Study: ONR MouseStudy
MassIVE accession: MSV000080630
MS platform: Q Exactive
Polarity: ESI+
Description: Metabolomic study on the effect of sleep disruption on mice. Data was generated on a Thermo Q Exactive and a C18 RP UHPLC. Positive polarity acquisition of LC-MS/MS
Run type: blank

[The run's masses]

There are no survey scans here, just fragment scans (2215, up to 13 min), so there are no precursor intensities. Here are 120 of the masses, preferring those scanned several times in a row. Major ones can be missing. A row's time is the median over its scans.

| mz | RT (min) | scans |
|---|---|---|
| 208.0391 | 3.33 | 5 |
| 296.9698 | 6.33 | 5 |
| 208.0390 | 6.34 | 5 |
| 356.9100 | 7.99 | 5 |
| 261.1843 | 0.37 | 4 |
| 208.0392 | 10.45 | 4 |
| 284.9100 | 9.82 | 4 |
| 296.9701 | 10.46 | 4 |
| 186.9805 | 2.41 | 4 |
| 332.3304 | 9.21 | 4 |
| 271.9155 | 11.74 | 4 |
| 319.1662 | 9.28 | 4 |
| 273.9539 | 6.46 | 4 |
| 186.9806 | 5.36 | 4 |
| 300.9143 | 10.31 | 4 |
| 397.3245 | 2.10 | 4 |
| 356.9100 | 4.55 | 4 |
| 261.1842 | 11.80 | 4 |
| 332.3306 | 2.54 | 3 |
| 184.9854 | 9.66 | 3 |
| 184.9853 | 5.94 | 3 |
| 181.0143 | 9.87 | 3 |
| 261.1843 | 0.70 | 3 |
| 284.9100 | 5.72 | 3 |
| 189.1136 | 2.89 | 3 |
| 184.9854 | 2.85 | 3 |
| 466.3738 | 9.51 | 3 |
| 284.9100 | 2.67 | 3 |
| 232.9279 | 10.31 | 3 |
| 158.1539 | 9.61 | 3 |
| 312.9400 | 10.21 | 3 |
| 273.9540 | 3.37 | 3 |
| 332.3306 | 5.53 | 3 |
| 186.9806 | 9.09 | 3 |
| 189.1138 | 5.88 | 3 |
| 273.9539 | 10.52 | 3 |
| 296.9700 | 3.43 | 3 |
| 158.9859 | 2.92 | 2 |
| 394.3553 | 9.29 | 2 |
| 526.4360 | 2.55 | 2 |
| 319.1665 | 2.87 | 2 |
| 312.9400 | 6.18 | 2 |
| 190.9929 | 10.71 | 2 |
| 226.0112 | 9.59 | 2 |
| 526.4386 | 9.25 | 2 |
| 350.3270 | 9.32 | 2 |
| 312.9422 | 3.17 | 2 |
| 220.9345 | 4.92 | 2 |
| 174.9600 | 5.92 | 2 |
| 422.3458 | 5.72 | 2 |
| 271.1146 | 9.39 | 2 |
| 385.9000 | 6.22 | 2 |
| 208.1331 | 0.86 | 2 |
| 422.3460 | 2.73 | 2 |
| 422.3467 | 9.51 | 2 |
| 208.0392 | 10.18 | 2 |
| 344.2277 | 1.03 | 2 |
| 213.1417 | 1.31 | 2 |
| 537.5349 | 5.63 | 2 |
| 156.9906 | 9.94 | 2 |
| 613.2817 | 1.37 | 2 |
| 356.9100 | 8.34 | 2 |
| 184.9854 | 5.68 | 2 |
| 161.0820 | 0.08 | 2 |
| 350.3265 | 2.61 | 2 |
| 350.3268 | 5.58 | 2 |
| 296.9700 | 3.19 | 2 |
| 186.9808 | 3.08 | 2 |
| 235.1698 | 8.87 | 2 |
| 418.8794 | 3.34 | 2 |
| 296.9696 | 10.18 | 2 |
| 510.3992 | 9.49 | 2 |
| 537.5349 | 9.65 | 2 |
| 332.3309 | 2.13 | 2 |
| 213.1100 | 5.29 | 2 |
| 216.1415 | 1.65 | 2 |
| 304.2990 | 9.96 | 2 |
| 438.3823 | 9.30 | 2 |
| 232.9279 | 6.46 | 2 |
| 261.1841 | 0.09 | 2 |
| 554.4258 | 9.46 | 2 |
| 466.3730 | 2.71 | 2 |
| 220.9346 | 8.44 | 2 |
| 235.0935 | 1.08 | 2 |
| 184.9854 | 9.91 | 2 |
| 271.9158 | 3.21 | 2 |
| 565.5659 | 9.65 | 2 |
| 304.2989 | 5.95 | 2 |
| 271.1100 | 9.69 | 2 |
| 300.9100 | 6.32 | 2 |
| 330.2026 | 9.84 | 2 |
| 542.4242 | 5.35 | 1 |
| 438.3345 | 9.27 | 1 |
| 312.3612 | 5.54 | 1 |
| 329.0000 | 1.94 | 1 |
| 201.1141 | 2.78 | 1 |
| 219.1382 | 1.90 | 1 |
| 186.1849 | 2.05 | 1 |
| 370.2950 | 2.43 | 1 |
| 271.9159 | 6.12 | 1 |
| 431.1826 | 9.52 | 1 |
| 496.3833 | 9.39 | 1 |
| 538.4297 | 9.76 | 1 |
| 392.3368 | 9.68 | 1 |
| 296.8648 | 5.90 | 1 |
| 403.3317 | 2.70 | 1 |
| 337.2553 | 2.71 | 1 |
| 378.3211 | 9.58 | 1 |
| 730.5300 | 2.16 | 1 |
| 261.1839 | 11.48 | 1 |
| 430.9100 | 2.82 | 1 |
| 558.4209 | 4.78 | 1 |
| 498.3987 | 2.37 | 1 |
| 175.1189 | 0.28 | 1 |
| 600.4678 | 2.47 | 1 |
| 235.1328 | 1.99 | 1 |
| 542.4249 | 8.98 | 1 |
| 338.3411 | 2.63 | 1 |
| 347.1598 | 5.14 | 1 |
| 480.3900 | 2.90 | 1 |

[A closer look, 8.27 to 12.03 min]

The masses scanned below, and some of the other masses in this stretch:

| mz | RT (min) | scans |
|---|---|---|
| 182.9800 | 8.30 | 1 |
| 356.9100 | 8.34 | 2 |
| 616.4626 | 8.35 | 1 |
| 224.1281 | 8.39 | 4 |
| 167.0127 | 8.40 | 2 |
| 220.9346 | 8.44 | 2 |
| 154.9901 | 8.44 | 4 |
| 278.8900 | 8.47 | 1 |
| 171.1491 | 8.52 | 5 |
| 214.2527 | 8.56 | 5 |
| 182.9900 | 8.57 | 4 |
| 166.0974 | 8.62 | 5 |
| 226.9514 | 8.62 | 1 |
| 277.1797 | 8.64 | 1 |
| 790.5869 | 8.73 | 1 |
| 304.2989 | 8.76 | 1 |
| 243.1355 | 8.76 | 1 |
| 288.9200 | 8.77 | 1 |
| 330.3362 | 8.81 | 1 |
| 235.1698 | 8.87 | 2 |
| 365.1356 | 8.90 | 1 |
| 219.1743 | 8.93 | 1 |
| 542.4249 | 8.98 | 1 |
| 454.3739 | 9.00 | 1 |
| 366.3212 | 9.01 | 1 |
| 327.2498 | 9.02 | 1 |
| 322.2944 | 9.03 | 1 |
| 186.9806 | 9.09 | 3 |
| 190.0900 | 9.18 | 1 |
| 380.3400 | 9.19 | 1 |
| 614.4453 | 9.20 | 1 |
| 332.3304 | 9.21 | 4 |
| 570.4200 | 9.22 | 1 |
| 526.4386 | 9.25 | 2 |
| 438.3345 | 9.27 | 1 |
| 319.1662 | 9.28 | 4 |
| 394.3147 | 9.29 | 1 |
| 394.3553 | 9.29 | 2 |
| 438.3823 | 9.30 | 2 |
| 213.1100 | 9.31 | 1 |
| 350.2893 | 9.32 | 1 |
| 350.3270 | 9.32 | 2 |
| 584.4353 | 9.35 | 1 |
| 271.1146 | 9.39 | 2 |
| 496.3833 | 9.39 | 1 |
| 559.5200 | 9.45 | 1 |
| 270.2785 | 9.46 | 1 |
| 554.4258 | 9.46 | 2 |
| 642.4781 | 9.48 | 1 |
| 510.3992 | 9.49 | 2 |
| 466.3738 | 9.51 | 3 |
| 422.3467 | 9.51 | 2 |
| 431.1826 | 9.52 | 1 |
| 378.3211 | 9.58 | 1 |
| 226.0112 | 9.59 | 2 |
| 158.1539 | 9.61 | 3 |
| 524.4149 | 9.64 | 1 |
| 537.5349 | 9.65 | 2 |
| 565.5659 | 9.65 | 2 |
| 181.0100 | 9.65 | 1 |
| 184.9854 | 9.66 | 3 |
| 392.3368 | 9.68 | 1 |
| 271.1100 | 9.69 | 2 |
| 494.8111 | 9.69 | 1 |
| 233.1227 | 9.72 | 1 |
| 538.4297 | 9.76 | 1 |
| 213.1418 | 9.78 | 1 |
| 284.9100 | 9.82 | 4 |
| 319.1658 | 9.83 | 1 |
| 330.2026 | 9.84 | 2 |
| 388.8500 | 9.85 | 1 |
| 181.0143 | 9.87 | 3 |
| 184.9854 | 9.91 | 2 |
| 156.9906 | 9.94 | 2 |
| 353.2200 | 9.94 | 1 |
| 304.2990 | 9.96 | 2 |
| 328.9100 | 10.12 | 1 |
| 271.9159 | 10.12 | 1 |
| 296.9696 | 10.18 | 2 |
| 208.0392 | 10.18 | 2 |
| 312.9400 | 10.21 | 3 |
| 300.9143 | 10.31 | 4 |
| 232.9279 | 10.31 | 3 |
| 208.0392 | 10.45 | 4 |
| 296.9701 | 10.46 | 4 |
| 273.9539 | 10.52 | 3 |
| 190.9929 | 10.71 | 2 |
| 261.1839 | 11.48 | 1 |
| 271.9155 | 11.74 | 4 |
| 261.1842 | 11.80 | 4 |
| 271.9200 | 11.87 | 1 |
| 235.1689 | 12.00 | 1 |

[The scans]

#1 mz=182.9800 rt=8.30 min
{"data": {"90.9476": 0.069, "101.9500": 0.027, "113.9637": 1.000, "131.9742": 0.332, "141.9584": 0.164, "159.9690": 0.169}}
Reads as inorganic or metal-containing ion.

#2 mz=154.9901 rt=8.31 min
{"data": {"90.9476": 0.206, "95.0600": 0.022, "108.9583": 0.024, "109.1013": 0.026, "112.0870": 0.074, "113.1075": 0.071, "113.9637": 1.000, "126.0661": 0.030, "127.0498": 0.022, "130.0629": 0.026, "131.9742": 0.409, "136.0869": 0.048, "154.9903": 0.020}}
Probably not a sample metabolite as such: iron adduct ion, FeC4H7N2O+.

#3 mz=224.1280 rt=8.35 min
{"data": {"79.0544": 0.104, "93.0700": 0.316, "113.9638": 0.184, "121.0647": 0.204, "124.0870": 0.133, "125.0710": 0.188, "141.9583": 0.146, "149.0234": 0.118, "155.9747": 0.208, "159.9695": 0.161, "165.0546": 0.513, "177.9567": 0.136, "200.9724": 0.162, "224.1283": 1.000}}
Ion formula C12H18NO3+; adduct and structure open.

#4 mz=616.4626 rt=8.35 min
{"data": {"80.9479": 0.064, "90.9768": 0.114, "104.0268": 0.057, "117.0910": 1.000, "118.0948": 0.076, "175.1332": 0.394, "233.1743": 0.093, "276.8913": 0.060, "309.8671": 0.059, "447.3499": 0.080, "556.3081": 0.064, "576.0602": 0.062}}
Best ion formula, uncertain: C30H66NO11+. The call may need more than this one scan.
Structure candidates for C30H62O11 [M+NH4]+, most likely first: CCCCCCCCCCOCCOCCOCCOCCOCCOCCOCCOCCOCCOCCO, p=0.19; not listed, p=0.81
Peaks: 233.1743: C12H25O4+; 175.1332: C9H19O3+; 117.0910: C6H13O2+

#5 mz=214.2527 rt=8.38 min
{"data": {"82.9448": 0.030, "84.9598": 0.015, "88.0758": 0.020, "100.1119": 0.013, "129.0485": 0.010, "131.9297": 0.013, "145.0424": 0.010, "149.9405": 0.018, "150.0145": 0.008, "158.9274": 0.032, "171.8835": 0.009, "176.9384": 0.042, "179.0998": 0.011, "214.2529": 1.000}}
C14H32N+; most likely C14H31N as [M+H]+. No structure assigned.

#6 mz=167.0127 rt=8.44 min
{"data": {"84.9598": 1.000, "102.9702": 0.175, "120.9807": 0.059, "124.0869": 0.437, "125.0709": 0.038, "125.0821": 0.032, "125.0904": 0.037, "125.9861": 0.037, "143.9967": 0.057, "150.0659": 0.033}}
Probably not a sample metabolite as such: calcium adduct ion, CaC5H7N2O2+.

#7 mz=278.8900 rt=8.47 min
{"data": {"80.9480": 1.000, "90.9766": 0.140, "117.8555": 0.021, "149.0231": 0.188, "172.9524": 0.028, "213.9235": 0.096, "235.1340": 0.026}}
Reads as inorganic or metal-containing ion.

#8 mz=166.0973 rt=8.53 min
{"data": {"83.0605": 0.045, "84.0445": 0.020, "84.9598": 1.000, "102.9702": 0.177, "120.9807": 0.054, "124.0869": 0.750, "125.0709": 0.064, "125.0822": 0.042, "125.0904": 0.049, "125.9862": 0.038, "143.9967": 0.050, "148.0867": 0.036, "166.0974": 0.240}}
C8H12N3O+; most likely C8H11N3O as [M+H]+. No structure assigned. Much of the strong signal is not assigned to this ion.

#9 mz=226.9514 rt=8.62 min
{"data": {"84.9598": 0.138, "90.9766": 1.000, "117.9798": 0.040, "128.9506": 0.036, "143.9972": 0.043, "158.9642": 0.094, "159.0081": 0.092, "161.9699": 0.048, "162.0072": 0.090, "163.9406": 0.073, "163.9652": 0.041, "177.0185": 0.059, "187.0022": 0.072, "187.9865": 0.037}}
Reads as salt cluster ion.

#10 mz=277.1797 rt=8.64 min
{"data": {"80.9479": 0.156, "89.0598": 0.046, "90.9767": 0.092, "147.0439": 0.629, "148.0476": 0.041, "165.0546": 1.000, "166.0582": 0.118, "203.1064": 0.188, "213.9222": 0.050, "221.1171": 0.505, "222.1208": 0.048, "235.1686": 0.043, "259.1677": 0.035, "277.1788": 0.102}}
Ion formula C17H25O3+; adduct and structure open. Class: Cinnamic acids and derivatives.
Peaks: 277.1788: precursor; 235.1686: C15H23O2+ loss of C2H2O; 221.1171: C13H17O3+ loss of C4H8; 203.1064: C13H15O2+ loss of C4H10O; 165.0546: C9H9O3+; 147.0439: C9H7O2+

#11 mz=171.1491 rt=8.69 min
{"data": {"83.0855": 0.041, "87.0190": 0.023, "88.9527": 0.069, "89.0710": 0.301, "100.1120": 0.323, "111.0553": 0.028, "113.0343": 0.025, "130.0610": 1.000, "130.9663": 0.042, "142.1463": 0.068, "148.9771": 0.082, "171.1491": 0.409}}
C9H19N2O+; most likely C9H18N2O as [M+H]+. No structure assigned.

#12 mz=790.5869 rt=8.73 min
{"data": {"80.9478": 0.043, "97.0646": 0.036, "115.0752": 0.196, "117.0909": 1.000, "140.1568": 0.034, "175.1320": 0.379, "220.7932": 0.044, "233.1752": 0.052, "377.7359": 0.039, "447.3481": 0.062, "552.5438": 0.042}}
[M+NH4]+ of C39H80O14; a weak lead is CC(O)COC(C)COC(C)COC(C)COC(C)COC(C)COC(C)COC(C)COC(C)COC(C)COC(C)COC(C)COC(C)CO or something close to it. Class: Organooxygen compounds.
Structure candidates for C39H80O14 [M+NH4]+, most likely first: CC(O)COC(C)COC(C)COC(C)COC(C)COC(C)COC(C)COC(C)COC(C)COC(C)COC(C)COC(C)COC(C)CO, p=0.44; not listed, p=0.56
Peaks: 233.1752: C12H25O4+; 175.1320: C9H19O3+; 117.0909: C6H13O2+; 115.0752: C6H11O2+

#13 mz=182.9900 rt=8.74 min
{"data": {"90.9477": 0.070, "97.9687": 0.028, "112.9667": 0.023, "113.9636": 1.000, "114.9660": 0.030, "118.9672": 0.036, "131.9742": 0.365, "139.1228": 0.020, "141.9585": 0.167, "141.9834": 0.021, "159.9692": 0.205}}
Reads as inorganic or metal-containing ion.

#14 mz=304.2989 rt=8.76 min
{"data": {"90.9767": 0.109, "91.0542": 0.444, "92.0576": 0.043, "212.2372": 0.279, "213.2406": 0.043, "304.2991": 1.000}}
[M]+ of C21H38N: Benzododecinium, CCCCCCCCCCCC[N+](C)(C)Cc1ccccc1, or an isomer much like it. Class: Benzene and substituted derivatives.
Structure candidates for C21H38N [M]+, most likely first: Benzododecinium, CCCCCCCCCCCC[N+](C)(C)Cc1ccccc1, p=0.46; not listed, p=0.54
Peaks: 304.2991: precursor; 212.2372: C14H30N+ loss of C7H8; 91.0542: C7H7+

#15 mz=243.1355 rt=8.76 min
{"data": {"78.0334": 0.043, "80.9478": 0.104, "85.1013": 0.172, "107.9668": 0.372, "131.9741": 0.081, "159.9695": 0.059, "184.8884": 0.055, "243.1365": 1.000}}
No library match. No formula scored well.

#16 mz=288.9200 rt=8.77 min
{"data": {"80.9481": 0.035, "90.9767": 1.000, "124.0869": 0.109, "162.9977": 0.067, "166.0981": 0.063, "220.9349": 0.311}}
Reads as inorganic or metal-containing ion.

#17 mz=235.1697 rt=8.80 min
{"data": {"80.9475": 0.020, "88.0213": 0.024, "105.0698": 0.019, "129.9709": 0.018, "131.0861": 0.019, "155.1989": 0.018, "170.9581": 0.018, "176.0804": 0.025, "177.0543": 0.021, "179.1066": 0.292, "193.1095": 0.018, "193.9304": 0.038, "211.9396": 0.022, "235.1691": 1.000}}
[M+H]+ of C15H22O2; best candidate, uncertain: 3,5-Ditert-butyl-4-hydroxybenzaldehyde, CC(C)(C)c1cc(C=O)cc(C(C)(C)C)c1O. A better scan would help confirm this.
Structure candidates for C15H22O2 [M+H]+, most likely first: 3,5-Ditert-butyl-4-hydroxybenzaldehyde, CC(C)(C)c1cc(C=O)cc(C(C)(C)C)c1O, p=0.63; 3,5-Di-tert-butylsalicylaldehyde, CC(C)(C)c1cc(C=O)c(O)c(C(C)(C)C)c1, p=0.12; not listed, p=0.25
Peaks: 235.1691: precursor; 179.1066: C11H15O2+ loss of C4H8; 131.0861: C10H11+; 105.0698: C8H9+

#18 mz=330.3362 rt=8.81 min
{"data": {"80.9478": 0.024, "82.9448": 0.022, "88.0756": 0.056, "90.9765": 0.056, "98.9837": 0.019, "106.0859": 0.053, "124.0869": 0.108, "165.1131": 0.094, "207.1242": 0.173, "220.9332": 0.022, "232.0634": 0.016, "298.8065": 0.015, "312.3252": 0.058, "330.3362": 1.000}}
Ion formula C20H44NO2+; adduct and structure open. A better scan would help confirm this.

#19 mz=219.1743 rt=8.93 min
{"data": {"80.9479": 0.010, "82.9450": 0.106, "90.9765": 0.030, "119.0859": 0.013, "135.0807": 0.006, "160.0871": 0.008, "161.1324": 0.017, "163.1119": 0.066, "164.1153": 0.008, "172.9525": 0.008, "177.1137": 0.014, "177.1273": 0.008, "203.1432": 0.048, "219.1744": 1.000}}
Ion formula C15H23O+; adduct and structure open.

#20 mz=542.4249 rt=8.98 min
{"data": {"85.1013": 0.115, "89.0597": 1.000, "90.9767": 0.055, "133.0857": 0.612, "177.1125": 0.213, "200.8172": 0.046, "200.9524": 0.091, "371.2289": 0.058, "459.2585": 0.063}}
C27H60NO9+; most likely C27H56O9 as [M+NH4]+. No structure assigned. Class: Organooxygen compounds.
Structure candidates for C27H56O9 [M+NH4]+, most likely first: CCCCCCCCCCCOCCOCCOCCOCCOCCOCCOCCOCCO, p=0.18; CCCCCCCCCC(C)OCCOCCOCCOCCOCCOCCOCCOCCO (in silico), p=0.10; CCCCCCCCC(CC)OCCOCCOCCOCCOCCOCCOCCOCCO (in silico), p=0.04; not listed, p=0.68
Peaks: 371.2289: C16H35O9+; 177.1125: C8H17O4+; 133.0857: C6H13O3+; 89.0597: C4H9O2+; 85.1013: C6H13+

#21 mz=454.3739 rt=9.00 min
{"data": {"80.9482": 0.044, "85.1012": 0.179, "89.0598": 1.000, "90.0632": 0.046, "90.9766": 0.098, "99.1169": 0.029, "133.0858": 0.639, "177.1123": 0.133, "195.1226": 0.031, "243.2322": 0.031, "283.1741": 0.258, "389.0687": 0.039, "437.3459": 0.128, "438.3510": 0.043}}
[M+NH4]+ of C23H48O7; a weak lead is CCCCCCCCCCCOCCOCCOCCOCCOCCOCCO or something close to it. Class: Organooxygen compounds.
Structure candidates for C23H48O7 [M+NH4]+, most likely first: CCCCCCCCCCCOCCOCCOCCOCCOCCOCCO, p=0.38; not listed, p=0.62
Peaks: 437.3459: C23H49O7+ loss of NH3; 283.1741: C12H27O7+; 177.1123: C8H17O4+; 133.0858: C6H13O3+; 89.0598: C4H9O2+; 85.1012: C6H13+

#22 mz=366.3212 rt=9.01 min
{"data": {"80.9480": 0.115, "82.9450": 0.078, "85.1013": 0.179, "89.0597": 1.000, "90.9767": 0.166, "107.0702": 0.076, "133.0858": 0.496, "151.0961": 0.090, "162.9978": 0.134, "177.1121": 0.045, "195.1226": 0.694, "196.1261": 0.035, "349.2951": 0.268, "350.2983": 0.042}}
[M+NH4]+ of C19H40O5; a weak lead is 2-[2-[2-(2-undecoxyethoxy)ethoxy]ethoxy]ethanol, CCCCCCCCCCCOCCOCCOCCOCCO or something close to it. Class: Organooxygen compounds.
Structure candidates for C19H40O5 [M+NH4]+, most likely first: 2-[2-[2-(2-undecoxyethoxy)ethoxy]ethoxy]ethanol, CCCCCCCCCCCOCCOCCOCCOCCO, p=0.31; not listed, p=0.69
Peaks: 349.2951: C19H41O5+ loss of NH3; 195.1226: C8H19O5+; 151.0961: C6H15O4+; 107.0702: C4H11O3+; 85.1013: C6H13+

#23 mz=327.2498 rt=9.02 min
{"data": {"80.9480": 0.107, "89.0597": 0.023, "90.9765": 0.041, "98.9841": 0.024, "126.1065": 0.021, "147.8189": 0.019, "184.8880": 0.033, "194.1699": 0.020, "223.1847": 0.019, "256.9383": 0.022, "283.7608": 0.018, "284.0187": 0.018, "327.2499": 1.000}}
Ion formula C17H36NaO4+; adduct and structure open. Another ion of the same compound would help confirm this.

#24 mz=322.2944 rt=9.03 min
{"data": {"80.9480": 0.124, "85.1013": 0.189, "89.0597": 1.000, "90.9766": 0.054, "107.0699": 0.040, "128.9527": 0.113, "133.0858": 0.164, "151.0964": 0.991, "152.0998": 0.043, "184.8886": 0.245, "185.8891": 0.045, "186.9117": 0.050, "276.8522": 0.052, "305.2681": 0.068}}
[M+NH4]+ of C17H36O4; a weak lead is 2-[2-(2-undecoxyethoxy)ethoxy]ethanol, CCCCCCCCCCCOCCOCCOCCO or something close to it. Class: Organooxygen compounds.
Structure candidates for C17H36O4 [M+NH4]+, most likely first: 2-[2-(2-undecoxyethoxy)ethoxy]ethanol, CCCCCCCCCCCOCCOCCOCCO, p=0.39; 2-[2-[2-(9-methyldecoxy)ethoxy]ethoxy]ethanol, CC(C)CCCCCCCCOCCOCCOCCO, p=0.07; not listed, p=0.54
Peaks: 305.2681: C17H37O4+ loss of NH3; 151.0964: C6H15O4+; 85.1013: C6H13+

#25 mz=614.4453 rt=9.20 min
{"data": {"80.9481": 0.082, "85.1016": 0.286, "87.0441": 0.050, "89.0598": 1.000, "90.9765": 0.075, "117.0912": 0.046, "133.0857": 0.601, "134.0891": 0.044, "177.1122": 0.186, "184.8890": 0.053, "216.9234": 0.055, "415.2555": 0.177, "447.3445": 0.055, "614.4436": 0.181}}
C30H64NO11+; most likely C30H60O11 as [M+NH4]+. No structure assigned. Class: Carboxylic acids and derivatives.
Structure candidates for C30H60O11 [M+NH4]+, most likely first: CCCCCCCCCCCOCCOCCOCCOCCOCCOCCOCCOCCOCCC(=O)O (in silico), p=0.11; CCCCCCCCCCCC(=O)OCCOCCOCCOCCOCCOCCOCCOCCOCCO, p=0.06; CCCCCCCCCCCOCCOCCOCCOCCOCCOCCOCCOCCOCC(=O)OC (in silico), p=0.06; not listed, p=0.77
Peaks: 614.4436: precursor; 177.1122: C8H17O4+; 133.0857: C6H13O3+; 117.0912: C6H13O2+; 89.0598: C4H9O2+; 87.0441: C4H7O2+; 85.1016: C6H13+

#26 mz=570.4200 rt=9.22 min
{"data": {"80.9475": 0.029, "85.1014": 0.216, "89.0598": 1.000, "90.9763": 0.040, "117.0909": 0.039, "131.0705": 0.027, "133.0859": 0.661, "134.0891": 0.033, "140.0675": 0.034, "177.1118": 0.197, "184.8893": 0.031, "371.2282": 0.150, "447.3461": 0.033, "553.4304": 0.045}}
C28H60NO10+; most likely C28H56O10 as [M+NH4]+. No structure assigned. Class: Carboxylic acids and derivatives.
Peaks: 371.2282: C16H35O9+; 177.1118: C8H17O4+; 133.0859: C6H13O3+; 89.0598: C4H9O2+; 85.1014: C6H13+

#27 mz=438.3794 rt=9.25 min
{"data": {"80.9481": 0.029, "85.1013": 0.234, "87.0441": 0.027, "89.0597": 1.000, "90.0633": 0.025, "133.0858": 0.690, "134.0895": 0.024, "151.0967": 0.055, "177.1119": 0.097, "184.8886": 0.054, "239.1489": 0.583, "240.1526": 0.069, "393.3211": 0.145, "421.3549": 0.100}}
C23H52NO6+; most likely C23H48O6 as [M+NH4]+. No structure assigned. Class: Organooxygen compounds.
Peaks: 393.3211: C21H45O6+ loss of C2H7N; 239.1489: C10H23O6+; 151.0967: C6H15O4+; 85.1013: C6H13+

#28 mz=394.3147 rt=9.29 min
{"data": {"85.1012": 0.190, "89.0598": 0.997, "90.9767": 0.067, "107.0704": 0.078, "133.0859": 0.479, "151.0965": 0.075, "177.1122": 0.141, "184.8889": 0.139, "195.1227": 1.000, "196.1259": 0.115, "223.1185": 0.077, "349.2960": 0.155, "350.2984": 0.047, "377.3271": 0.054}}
C20H44NO6+; most likely C20H40O6 as [M+NH4]+. No structure assigned. Class: Carboxylic acids and derivatives.
Structure candidates for C20H40O6 [M+NH4]+, most likely first: CCCCCCCCCCCOCCOCCOCCOCCOC=O (in silico), p=0.11; CCCCCCCCC=COCCOCCOCCOCCOCCO (in silico), p=0.03; not listed, p=0.86
Peaks: 349.2960: C19H41O5+ loss of CH3NO; 195.1227: C8H19O5+; 177.1122: C8H17O4+; 151.0965: C6H15O4+; 133.0859: C6H13O3+; 107.0704: C4H11O3+; 89.0598: C4H9O2+; 85.1012: C6H13+

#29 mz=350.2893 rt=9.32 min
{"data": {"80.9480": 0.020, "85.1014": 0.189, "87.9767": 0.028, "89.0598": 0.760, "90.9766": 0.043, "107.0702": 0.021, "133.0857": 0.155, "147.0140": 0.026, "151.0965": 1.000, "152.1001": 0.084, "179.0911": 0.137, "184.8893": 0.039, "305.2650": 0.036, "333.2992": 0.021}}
C18H40NO5+; most likely C18H36O5 as [M+NH4]+. No structure assigned.
Structure candidates for C18H36O5 [M+NH4]+, most likely first: CCCCCCCCCCCOCCOCCOCCOC=O (in silico), p=0.15; not listed, p=0.85
Peaks: 179.0911: C7H15O5+; 151.0965: C6H15O4+; 85.1014: C6H13+

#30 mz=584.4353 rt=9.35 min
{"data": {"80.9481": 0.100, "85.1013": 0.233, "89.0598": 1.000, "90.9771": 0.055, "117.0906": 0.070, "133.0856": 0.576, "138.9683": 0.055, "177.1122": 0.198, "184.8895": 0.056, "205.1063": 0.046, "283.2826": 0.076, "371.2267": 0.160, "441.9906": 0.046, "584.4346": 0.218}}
C29H62NO10+; most likely C29H58O10 as [M+NH4]+. No structure assigned. Class: Carboxylic acids and derivatives.
Structure candidates for C29H58O10 [M+NH4]+, most likely first: CCCCCCCCCCCCOCCOCCOCCOCCOCCOCCOCCOCCOC=O (in silico), p=0.12; CCCCCCCCCCCCOCCOCCOCCOCCOCCOCCOCCOCCC(=O)O, p=0.03; not listed, p=0.85
Peaks: 584.4346: precursor; 371.2267: C16H35O9+; 205.1063: C9H17O5+; 177.1122: C8H17O4+; 133.0856: C6H13O3+; 117.0906: C6H13O2+; 89.0598: C4H9O2+; 85.1013: C6H13+

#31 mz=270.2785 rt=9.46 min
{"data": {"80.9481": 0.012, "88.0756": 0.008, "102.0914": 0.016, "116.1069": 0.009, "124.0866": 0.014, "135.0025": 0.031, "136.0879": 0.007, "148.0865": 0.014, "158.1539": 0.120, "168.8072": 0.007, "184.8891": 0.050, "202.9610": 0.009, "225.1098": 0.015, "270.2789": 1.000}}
C17H36NO+; most likely C17H35NO as [M+H]+. No structure assigned.
Structure candidates for C17H35NO [M+H]+, most likely first: N-octylnonanamide, CCCCCCCCNC(=O)CCCCCCCC, p=0.46; N-dodecylpentanamide, CCCCCCCCCCCCNC(=O)CCCC, p=0.11; 7-methyl-N-octyloctanamide, CCCCCCCCNC(=O)CCCCCC(C)C, p=0.05; not listed, p=0.38
Peaks: 270.2789: precursor; 158.1539: C9H20NO+; 116.1069: C6H14NO+; 102.0914: C5H12NO+; 88.0756: C4H10NO+

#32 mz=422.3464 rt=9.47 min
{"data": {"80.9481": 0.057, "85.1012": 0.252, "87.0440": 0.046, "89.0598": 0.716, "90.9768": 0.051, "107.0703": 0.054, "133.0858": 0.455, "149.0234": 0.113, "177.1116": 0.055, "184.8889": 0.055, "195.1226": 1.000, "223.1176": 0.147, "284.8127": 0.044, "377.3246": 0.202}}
C22H48NO6+; most likely C22H44O6 as [M+NH4]+. No structure assigned. Class: Carboxylic acids and derivatives.
Structure candidates for C22H44O6 [M+NH4]+, most likely first: CCCCCCCCCCCCCOCCOCCOCCOCCOC=O (in silico), p=0.12; not listed, p=0.88
Peaks: 377.3246: C21H45O5+ loss of CH3NO; 223.1176: C9H19O6+; 195.1226: C8H19O5+; 107.0703: C4H11O3+; 87.0440: C4H7O2+; 85.1012: C6H13+

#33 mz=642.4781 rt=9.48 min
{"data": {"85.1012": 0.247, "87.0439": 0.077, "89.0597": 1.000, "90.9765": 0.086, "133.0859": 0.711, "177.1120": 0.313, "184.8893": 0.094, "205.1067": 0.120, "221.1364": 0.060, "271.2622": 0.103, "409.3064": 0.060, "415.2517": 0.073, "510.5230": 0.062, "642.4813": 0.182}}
C32H68NO11+; most likely C32H64O11 as [M+NH4]+. No structure assigned. Class: Carboxylic acids and derivatives.
Peaks: 642.4813: precursor; 271.2622: C17H35O2+; 205.1067: C9H17O5+; 177.1120: C8H17O4+; 133.0859: C6H13O3+; 89.0597: C4H9O2+; 87.0439: C4H7O2+; 85.1012: C6H13+

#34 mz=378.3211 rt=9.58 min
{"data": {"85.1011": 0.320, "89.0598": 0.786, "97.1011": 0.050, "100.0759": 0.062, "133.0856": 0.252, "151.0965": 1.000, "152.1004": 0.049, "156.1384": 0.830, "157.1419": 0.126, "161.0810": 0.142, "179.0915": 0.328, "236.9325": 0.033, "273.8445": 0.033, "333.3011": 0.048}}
Best ion formula, uncertain: C20H44NO5+.
Peaks: 333.3011: C19H41O4+ loss of CH3NO; 179.0915: C7H15O5+; 161.0810: C7H13O4+; 156.1384: C9H18NO+; 151.0965: C6H15O4+; 97.1011: C7H13+; 85.1011: C6H13+

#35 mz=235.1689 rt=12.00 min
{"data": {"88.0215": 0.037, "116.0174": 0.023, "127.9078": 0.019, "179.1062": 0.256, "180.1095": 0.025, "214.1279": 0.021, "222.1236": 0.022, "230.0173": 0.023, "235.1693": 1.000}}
Ion formula C15H23O2+; adduct and structure open.
Peaks: 235.1693: precursor; 179.1062: C11H15O2+ loss of C4H8

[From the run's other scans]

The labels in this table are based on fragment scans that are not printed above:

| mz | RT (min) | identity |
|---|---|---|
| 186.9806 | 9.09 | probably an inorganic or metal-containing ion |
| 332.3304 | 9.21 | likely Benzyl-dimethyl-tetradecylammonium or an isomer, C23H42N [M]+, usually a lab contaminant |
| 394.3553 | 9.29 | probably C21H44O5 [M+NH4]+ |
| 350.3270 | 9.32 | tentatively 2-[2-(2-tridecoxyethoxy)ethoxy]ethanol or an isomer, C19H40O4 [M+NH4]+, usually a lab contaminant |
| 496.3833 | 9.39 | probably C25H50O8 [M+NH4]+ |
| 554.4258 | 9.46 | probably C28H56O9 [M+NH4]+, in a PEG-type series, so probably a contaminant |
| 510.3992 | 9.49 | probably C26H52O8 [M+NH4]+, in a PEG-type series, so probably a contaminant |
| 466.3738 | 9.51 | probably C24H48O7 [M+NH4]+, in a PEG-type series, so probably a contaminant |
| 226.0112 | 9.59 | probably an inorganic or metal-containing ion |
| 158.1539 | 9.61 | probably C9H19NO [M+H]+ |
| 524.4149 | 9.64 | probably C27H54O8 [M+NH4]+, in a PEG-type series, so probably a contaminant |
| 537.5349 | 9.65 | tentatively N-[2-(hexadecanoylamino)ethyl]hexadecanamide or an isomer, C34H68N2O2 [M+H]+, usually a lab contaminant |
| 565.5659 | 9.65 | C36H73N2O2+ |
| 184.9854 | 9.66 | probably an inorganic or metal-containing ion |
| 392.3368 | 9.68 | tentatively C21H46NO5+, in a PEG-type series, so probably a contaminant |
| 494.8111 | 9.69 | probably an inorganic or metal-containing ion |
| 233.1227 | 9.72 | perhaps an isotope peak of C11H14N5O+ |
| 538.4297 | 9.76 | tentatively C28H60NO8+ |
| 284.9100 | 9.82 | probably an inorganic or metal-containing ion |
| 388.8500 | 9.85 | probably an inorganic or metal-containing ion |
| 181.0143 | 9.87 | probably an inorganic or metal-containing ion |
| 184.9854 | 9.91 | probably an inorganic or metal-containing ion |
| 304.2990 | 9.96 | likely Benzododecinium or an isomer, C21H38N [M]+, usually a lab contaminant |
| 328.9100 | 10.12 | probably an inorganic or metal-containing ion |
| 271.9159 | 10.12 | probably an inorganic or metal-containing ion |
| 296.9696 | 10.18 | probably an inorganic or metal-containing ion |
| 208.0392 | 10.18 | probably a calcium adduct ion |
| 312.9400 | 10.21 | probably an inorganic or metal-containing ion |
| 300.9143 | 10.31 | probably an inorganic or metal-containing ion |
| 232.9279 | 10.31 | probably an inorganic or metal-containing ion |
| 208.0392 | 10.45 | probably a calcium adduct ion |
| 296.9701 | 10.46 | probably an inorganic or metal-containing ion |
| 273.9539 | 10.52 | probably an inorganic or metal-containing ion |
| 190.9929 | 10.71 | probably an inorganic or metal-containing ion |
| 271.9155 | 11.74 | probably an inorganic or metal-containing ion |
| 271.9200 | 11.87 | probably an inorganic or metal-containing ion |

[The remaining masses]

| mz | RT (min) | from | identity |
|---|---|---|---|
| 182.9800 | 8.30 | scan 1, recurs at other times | probably an inorganic or metal-containing ion (perhaps background, or a peak's tail) |
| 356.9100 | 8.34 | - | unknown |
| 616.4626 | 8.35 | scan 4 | tentatively C30H66NO11+ |
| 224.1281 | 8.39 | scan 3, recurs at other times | probably C12H18NO3+ (perhaps background, or a peak's tail) |
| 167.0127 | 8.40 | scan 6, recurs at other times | probably a calcium adduct ion (perhaps background, or a peak's tail) |
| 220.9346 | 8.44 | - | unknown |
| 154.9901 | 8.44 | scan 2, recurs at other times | probably an iron adduct ion (perhaps background, or a peak's tail) |
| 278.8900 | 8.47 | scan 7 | probably an inorganic or metal-containing ion |
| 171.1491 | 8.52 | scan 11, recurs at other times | probably C9H18N2O [M+H]+ (perhaps background, or a peak's tail) |
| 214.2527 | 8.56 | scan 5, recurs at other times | probably C14H31N [M+H]+ (perhaps background, or a peak's tail) |
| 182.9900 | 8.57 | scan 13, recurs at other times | probably an inorganic or metal-containing ion (perhaps background, or a peak's tail) |
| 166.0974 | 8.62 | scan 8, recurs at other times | probably C8H11N3O [M+H]+ (the spectrum may be mixed) (perhaps background, or a peak's tail) |
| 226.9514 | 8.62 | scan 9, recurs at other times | probably a salt cluster ion (perhaps background, or a peak's tail) |
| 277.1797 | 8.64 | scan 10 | C17H25O3+ |
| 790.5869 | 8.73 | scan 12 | tentatively CC(O)COC(C)COC(C)COC(C)COC(C)COC(C)COC(C)COC(C)COC(C)COC(C)COC(C)COC(C)COC(C)CO or an isomer, C39H80O14 [M+NH4]+, usually a lab contaminant |
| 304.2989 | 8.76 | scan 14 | Benzododecinium or an isomer, C21H38N [M]+, usually a lab contaminant |
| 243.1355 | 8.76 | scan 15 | unknown |
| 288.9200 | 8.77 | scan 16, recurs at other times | probably an inorganic or metal-containing ion (perhaps background, or a peak's tail) |
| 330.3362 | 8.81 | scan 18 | probably C20H44NO2+ |
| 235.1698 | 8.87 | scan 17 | tentatively 3,5-Ditert-butyl-4-hydroxybenzaldehyde, C15H22O2 [M+H]+, usually a lab contaminant |
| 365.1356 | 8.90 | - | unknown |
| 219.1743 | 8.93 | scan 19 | probably C15H23O+ |
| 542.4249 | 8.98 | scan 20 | probably C27H56O9 [M+NH4]+ |
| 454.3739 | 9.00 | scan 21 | tentatively CCCCCCCCCCCOCCOCCOCCOCCOCCOCCO or an isomer, C23H48O7 [M+NH4]+, usually a lab contaminant |
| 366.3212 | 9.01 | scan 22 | tentatively 2-[2-[2-(2-undecoxyethoxy)ethoxy]ethoxy]ethanol or an isomer, C19H40O5 [M+NH4]+, usually a lab contaminant |
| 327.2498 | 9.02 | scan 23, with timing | probably [M+Na]+ of the molecule that gives 322.2944 (tentatively 2-[2-(2-undecoxyethoxy)ethoxy]ethanol or an isomer), usually a lab contaminant |
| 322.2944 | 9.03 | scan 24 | tentatively 2-[2-(2-undecoxyethoxy)ethoxy]ethanol or an isomer, C17H36O4 [M+NH4]+, usually a lab contaminant |
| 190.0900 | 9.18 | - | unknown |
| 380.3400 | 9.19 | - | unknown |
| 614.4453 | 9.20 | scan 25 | probably C30H60O11 [M+NH4]+ |
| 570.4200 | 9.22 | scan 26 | probably C28H56O10 [M+NH4]+ |
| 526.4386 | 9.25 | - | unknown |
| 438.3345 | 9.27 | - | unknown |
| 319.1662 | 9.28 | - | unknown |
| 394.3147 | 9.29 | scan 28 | probably C20H40O6 [M+NH4]+ |
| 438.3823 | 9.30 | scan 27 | probably C23H48O6 [M+NH4]+ |
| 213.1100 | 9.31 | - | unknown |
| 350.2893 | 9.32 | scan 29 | probably C18H36O5 [M+NH4]+ |
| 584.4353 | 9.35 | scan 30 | probably C29H58O10 [M+NH4]+ |
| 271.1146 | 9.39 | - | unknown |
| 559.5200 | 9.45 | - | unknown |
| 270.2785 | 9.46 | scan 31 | probably C17H35NO [M+H]+ |
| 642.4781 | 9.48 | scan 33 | probably C32H64O11 [M+NH4]+, in a PEG-type series, so probably a contaminant |
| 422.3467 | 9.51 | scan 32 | probably C22H44O6 [M+NH4]+, in a PEG-type series, so probably a contaminant |
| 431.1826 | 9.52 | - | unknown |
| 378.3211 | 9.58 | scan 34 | tentatively C20H44NO5+, in a PEG-type series, so probably a contaminant |
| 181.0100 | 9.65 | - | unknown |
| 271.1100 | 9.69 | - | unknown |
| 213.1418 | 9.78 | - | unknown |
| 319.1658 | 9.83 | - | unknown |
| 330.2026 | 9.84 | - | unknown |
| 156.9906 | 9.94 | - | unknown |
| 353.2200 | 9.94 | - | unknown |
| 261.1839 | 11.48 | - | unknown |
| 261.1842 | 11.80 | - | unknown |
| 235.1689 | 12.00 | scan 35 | C15H23O2+ |

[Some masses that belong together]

- At 9.03 min, 2 masses probably come from one molecule, tentatively 2-[2-(2-undecoxyethoxy)ethoxy]ethanol or an isomer (C17H36O4), usually a lab contaminant: 322.2944 [M+NH4]+ and 327.2498 [M+Na]+.